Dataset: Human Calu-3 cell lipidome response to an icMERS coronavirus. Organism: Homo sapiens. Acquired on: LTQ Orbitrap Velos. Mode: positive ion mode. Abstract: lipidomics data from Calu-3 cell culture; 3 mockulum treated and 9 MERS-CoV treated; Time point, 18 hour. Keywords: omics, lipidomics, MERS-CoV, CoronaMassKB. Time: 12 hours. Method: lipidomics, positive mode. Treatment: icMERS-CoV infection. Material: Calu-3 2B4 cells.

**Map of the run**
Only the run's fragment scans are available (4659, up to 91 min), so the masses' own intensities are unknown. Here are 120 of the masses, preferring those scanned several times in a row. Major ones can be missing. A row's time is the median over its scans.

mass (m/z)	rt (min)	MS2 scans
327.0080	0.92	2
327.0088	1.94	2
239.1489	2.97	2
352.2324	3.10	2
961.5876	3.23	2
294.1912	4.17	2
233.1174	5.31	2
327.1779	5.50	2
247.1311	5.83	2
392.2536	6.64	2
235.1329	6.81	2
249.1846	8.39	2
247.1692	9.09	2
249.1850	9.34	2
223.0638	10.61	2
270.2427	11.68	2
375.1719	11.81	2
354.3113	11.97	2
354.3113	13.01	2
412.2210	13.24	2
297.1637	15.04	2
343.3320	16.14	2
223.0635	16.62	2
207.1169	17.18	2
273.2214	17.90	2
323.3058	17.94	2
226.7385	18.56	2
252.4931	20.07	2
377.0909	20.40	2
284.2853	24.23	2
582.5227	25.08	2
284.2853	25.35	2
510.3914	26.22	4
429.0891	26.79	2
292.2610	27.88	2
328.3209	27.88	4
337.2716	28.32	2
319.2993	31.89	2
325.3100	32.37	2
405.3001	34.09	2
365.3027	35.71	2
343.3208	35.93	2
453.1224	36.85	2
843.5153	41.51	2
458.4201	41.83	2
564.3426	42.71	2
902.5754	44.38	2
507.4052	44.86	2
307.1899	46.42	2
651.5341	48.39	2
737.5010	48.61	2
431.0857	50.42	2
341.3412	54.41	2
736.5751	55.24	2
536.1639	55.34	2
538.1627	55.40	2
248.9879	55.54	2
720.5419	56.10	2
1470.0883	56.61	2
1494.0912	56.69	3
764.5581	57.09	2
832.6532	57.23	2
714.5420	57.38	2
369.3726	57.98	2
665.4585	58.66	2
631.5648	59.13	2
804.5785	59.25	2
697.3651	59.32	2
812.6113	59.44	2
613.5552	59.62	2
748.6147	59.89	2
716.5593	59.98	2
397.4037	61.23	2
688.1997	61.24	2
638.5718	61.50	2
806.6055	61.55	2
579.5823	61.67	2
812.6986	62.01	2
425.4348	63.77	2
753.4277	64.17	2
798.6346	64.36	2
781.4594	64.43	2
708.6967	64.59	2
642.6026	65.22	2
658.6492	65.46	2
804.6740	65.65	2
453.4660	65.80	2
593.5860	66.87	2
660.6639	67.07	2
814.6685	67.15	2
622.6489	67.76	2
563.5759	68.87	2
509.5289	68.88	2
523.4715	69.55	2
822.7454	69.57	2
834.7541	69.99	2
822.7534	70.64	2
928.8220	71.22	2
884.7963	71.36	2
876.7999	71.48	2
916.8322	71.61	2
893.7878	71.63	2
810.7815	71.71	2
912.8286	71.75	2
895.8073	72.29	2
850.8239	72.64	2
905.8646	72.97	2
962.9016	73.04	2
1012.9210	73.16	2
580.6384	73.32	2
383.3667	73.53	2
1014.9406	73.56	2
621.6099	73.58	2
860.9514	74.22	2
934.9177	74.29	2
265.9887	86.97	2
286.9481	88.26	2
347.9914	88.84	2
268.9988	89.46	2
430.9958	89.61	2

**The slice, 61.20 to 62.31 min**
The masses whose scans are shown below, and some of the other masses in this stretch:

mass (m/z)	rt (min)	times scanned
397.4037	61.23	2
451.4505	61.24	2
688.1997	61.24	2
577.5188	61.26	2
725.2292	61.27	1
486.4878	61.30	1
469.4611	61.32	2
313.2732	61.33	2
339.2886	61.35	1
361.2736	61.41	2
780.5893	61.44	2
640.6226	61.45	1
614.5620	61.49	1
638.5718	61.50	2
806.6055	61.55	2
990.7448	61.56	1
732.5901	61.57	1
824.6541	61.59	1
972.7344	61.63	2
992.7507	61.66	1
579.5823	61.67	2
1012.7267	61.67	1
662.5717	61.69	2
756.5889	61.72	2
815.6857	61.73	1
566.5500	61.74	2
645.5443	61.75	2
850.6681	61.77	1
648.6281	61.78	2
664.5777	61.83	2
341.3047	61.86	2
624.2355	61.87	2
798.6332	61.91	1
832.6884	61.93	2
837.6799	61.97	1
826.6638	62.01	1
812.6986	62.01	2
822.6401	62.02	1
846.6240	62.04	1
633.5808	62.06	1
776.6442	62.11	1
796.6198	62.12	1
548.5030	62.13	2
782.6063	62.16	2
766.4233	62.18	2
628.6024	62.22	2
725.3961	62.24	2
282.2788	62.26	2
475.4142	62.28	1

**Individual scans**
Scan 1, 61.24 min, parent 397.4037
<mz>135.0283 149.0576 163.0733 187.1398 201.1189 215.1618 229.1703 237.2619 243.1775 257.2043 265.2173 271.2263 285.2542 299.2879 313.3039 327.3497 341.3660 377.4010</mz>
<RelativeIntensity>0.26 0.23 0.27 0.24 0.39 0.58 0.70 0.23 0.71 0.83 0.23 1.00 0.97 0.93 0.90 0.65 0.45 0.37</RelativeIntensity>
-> Best ion formula, uncertain: C26H53O2+. This scan alone may not settle the call. Much of the strong signal is not assigned to this ion.

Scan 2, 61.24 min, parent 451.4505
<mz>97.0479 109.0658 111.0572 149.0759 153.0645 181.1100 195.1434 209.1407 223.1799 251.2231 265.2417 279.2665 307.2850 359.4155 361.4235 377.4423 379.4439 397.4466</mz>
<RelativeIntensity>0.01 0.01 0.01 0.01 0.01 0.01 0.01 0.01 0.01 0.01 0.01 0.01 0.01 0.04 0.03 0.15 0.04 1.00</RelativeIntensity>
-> Best ion formula, uncertain: C30H59O2+. This ion alone may not settle the call. Much of the strong signal is not assigned to this ion.

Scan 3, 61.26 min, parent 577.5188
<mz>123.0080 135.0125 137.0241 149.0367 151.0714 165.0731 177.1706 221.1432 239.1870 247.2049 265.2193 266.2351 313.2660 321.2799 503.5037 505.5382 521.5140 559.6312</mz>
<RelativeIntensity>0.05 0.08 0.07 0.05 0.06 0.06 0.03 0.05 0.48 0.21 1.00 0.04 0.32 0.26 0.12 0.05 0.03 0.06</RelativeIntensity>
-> Best ion formula, uncertain: C37H69O4+.

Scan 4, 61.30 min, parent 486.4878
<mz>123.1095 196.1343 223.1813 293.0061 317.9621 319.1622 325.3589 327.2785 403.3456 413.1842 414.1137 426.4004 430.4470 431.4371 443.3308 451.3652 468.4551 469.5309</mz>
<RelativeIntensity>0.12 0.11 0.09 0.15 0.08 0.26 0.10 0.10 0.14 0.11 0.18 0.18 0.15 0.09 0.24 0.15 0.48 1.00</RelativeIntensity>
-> Best ion formula, uncertain: C30H64NO3+. This scan alone may not settle the call.

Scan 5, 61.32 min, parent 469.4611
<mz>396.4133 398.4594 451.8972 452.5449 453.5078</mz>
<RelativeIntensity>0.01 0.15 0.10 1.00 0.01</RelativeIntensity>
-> Best ion formula, uncertain: C30H61O3+. This scan alone may not settle the call. Much of the strong signal is not assigned to this ion.

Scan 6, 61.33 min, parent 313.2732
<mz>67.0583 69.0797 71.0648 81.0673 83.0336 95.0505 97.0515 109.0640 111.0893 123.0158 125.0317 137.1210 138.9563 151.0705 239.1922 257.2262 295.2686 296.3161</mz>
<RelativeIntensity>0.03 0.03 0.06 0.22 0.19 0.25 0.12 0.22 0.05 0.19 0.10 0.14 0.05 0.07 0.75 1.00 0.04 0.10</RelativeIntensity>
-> Best ion formula, uncertain: C19H37O3+.

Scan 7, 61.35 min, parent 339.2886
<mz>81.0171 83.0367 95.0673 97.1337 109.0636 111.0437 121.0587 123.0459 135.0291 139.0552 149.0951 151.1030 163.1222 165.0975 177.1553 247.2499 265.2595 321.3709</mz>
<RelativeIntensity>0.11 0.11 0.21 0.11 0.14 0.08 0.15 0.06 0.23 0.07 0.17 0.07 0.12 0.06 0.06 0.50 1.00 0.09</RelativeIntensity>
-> Best ion formula, uncertain: C21H39O3+. This scan alone may not settle the call.

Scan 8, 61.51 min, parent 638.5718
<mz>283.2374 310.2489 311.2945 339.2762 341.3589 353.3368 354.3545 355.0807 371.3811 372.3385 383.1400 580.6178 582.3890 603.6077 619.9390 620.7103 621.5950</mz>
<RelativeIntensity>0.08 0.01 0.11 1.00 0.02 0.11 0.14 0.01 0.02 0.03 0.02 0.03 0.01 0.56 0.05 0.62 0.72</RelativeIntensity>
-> Best ion formula, uncertain: C39H76NO5+. This scan alone may not settle the call. Much of the strong signal is not assigned to this ion.

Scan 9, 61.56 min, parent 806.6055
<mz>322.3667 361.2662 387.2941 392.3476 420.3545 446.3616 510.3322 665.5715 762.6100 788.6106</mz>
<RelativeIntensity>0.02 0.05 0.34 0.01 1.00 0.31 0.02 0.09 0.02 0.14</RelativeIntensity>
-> Best ion formula, uncertain: C47H85NO7P+. This scan alone may not settle the call.

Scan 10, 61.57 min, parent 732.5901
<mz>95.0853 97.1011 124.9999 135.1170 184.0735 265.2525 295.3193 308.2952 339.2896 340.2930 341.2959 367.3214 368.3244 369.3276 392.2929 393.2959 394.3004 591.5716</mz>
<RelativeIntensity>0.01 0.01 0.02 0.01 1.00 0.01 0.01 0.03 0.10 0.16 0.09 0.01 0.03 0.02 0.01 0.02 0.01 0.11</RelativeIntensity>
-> Losses from the precursor: C2H8NO4P to 591.5716. Fragment formulas: 591.5716 C39H75O3+, 339.2896 C21H39O3+, 184.0735 C5H15NO4P+. Best ion formula, uncertain: C41H83NO7P+. Class: Glycerophospholipids.

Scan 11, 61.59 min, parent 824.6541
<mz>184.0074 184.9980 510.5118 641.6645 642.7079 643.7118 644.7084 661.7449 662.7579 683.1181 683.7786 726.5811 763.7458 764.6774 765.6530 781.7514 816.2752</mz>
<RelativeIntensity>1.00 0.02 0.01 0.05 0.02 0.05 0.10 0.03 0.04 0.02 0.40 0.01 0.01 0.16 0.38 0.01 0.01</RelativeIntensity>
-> Best ion formula, uncertain: C48H91NO7P+. This scan alone may not settle the call.

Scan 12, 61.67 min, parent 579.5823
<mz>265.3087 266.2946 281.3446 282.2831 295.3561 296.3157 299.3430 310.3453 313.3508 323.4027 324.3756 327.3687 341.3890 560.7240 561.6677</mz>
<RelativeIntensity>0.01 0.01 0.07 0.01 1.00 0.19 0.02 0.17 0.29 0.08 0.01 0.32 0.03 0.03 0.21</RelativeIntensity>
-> Composition C37H75N2O2+; not identified further. This scan alone may not settle the call. Much of the strong signal is not assigned to this ion.

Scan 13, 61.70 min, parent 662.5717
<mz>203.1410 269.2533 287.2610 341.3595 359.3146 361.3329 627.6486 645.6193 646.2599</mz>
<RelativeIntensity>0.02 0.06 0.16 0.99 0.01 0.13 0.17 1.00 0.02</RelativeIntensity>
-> Composition C41H76NO5+; not identified further. This scan alone may not settle the call. Much of the strong signal is not assigned to this ion.

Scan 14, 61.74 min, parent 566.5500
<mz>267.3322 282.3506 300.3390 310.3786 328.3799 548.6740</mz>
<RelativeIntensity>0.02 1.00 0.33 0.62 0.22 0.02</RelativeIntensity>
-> Composition C36H72NO3+; not identified further. This scan alone may not settle the call. Much of the strong signal is not assigned to this ion.

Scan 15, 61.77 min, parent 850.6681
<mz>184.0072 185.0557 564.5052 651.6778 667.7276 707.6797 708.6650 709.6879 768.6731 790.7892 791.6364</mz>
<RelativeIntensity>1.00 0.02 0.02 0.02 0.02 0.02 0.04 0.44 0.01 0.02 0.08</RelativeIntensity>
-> Best ion formula, uncertain: C50H93NO7P+. This scan alone may not settle the call.

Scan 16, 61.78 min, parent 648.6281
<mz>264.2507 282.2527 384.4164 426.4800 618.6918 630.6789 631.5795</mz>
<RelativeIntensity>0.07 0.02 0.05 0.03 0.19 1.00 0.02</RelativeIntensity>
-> Composition C42H82NO3+; not identified further. This scan alone may not settle the call. Much of the strong signal is not assigned to this ion.

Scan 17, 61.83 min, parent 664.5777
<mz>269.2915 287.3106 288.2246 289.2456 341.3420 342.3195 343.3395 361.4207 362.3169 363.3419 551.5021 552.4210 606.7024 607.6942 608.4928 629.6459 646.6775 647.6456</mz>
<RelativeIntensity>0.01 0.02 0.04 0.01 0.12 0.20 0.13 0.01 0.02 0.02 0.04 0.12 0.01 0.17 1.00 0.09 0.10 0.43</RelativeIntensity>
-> Best ion formula, uncertain: C41H76NO5+. What was isolated is the M+2 isotope of that ion.

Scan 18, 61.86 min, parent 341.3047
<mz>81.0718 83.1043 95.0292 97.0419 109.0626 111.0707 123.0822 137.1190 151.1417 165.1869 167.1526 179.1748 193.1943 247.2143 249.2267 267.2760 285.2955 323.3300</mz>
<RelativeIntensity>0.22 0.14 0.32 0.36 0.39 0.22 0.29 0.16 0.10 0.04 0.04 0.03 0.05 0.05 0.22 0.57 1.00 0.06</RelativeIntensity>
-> Best ion formula, uncertain: C21H41O3+. This scan alone may not settle the call.

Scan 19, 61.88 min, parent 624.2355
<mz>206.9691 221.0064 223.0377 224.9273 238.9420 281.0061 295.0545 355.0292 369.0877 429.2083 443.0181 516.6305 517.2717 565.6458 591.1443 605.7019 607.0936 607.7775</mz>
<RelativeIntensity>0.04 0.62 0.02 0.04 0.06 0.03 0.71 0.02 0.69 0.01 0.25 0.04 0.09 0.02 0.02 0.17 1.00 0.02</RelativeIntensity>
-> Reads as siloxane background ion. This scan alone may not settle the call.

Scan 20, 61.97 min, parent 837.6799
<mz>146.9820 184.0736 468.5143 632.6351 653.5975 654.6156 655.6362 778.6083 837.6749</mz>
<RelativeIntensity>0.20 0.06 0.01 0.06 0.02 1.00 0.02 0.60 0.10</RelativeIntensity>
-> Losses from the precursor: C3H9N to 778.6083. Assigned product ions: 778.6083 C44H86NNaO6P+, 654.6156 C42H81NNaO2+, 632.6351 C42H82NO2+, 146.9820 C2H5NaO4P+. Probably SM 42:1;O2, C47H95N2O6P, as [M+Na]+.

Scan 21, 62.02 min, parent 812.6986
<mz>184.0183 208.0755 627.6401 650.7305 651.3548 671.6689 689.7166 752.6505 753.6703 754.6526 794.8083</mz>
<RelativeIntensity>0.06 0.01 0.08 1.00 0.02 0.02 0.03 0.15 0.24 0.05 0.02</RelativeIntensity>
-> Best ion formula, uncertain: C48H94NO8+. This scan alone may not settle the call.

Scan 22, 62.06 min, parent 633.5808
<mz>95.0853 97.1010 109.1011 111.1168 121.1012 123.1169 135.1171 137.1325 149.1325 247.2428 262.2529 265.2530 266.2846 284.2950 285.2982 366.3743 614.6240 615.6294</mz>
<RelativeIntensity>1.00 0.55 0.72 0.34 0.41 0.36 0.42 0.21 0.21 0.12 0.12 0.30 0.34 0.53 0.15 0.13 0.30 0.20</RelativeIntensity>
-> Assigned ions: 135.1171 C10H15+, 109.1011 C8H13+, 97.1010 C7H13+, 95.0853 C7H11+. Best ion formula, uncertain: C41H77O4+.

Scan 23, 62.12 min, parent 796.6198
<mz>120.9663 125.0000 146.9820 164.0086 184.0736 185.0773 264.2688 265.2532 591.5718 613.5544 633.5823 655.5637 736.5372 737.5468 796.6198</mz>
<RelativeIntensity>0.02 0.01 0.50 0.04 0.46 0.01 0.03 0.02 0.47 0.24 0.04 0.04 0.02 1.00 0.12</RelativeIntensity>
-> Losses from the precursor: C3H9N to 737.5468. Assigned product ions: 737.5468 C41H79NaO7P+, 164.0086 C2H8NNaO4P+, 146.9820 C2H5NaO4P+. Best ion formula, uncertain: C44H88NNaO7P+. Class: Glycerophospholipids.

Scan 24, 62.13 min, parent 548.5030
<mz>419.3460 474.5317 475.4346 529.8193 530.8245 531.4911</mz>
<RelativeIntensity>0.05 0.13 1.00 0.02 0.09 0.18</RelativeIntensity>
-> Composition C35H66NO3+; not identified further. This scan alone may not settle the call.

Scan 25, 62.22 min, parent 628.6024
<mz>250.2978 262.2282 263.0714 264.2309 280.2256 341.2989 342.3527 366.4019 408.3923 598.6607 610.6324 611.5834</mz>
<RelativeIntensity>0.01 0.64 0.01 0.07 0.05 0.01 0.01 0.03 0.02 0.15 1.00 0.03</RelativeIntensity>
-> Composition C42H78NO2+; not identified further. This scan alone may not settle the call. Much of the strong signal is not assigned to this ion.

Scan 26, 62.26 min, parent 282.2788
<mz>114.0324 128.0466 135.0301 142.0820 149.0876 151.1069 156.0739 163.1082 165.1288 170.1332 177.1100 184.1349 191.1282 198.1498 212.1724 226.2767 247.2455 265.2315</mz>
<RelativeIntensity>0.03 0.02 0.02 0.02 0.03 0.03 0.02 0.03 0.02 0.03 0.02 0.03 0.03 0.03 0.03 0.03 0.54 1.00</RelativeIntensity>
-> Composition C18H36NO+; not identified further. This scan alone may not settle the call. Much of the strong signal is not assigned to this ion.

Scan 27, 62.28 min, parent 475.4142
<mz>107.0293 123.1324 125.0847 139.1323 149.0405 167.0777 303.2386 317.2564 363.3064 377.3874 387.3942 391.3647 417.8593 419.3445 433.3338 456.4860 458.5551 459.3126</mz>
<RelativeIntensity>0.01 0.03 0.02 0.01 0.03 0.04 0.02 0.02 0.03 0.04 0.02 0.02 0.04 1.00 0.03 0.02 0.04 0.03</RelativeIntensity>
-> Best ion formula, uncertain: C31H55O3+. This scan alone may not settle the call. Much of the strong signal is not assigned to this ion.

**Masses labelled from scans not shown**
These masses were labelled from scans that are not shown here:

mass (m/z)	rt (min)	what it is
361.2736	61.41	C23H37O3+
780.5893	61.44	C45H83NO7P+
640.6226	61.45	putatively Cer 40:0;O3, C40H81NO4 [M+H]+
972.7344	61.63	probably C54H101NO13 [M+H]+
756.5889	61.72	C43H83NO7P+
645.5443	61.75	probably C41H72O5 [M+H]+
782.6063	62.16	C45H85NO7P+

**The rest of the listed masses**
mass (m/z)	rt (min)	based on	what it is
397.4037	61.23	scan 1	tentatively C26H53O2+ (the spectrum may be mixed)
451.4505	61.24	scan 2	tentatively C30H59O2+ (the spectrum may be mixed)
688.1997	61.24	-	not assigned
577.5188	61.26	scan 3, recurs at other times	tentatively C37H69O4+ (perhaps background, or a peak's tail)
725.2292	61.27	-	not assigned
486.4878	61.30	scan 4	tentatively C30H64NO3+
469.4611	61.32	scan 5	tentatively C30H61O3+ (the spectrum may be mixed)
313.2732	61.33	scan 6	tentatively C19H37O3+
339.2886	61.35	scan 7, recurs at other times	tentatively C21H39O3+ (perhaps background, or a peak's tail)
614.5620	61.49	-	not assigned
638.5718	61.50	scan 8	tentatively C39H76NO5+ (the spectrum may be mixed)
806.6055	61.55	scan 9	tentatively C47H85NO7P+
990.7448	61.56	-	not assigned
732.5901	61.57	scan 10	tentatively C41H83NO7P+
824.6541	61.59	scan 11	tentatively C48H91NO7P+
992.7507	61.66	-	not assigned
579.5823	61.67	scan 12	probably C37H75N2O2+ (the spectrum may be mixed)
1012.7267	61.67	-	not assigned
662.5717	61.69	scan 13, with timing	probably [M+NH4]+ of the molecule that gives 645.5443 (C41H72O5)
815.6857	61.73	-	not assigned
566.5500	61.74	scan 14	probably C36H72NO3+ (the spectrum may be mixed)
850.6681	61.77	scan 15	tentatively C50H93NO7P+
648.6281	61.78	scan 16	probably C42H82NO3+ (the spectrum may be mixed)
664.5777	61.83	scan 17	perhaps an isotope peak of C41H76NO5+
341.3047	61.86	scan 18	tentatively C21H41O3+
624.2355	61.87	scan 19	probably a siloxane background ion
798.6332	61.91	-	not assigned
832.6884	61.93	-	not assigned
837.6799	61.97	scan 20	likely SM 42:1;O2, C47H95N2O6P [M+Na]+
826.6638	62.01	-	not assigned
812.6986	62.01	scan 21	tentatively C48H94NO8+
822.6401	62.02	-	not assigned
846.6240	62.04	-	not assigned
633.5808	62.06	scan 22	tentatively C41H77O4+
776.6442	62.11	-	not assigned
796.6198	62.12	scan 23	tentatively C44H88NNaO7P+
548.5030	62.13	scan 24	probably C35H66NO3+
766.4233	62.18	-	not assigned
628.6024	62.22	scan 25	probably C42H78NO2+ (the spectrum may be mixed)
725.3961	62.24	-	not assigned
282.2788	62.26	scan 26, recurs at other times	probably C18H36NO+ (the spectrum may be mixed) (perhaps background, or a peak's tail)
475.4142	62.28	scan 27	tentatively C31H55O3+ (the spectrum may be mixed)

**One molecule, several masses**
- At 61.75 min, 2 masses probably come from one molecule, C41H72O5: 645.5443 [M+H]+ and 662.5717 [M+NH4]+.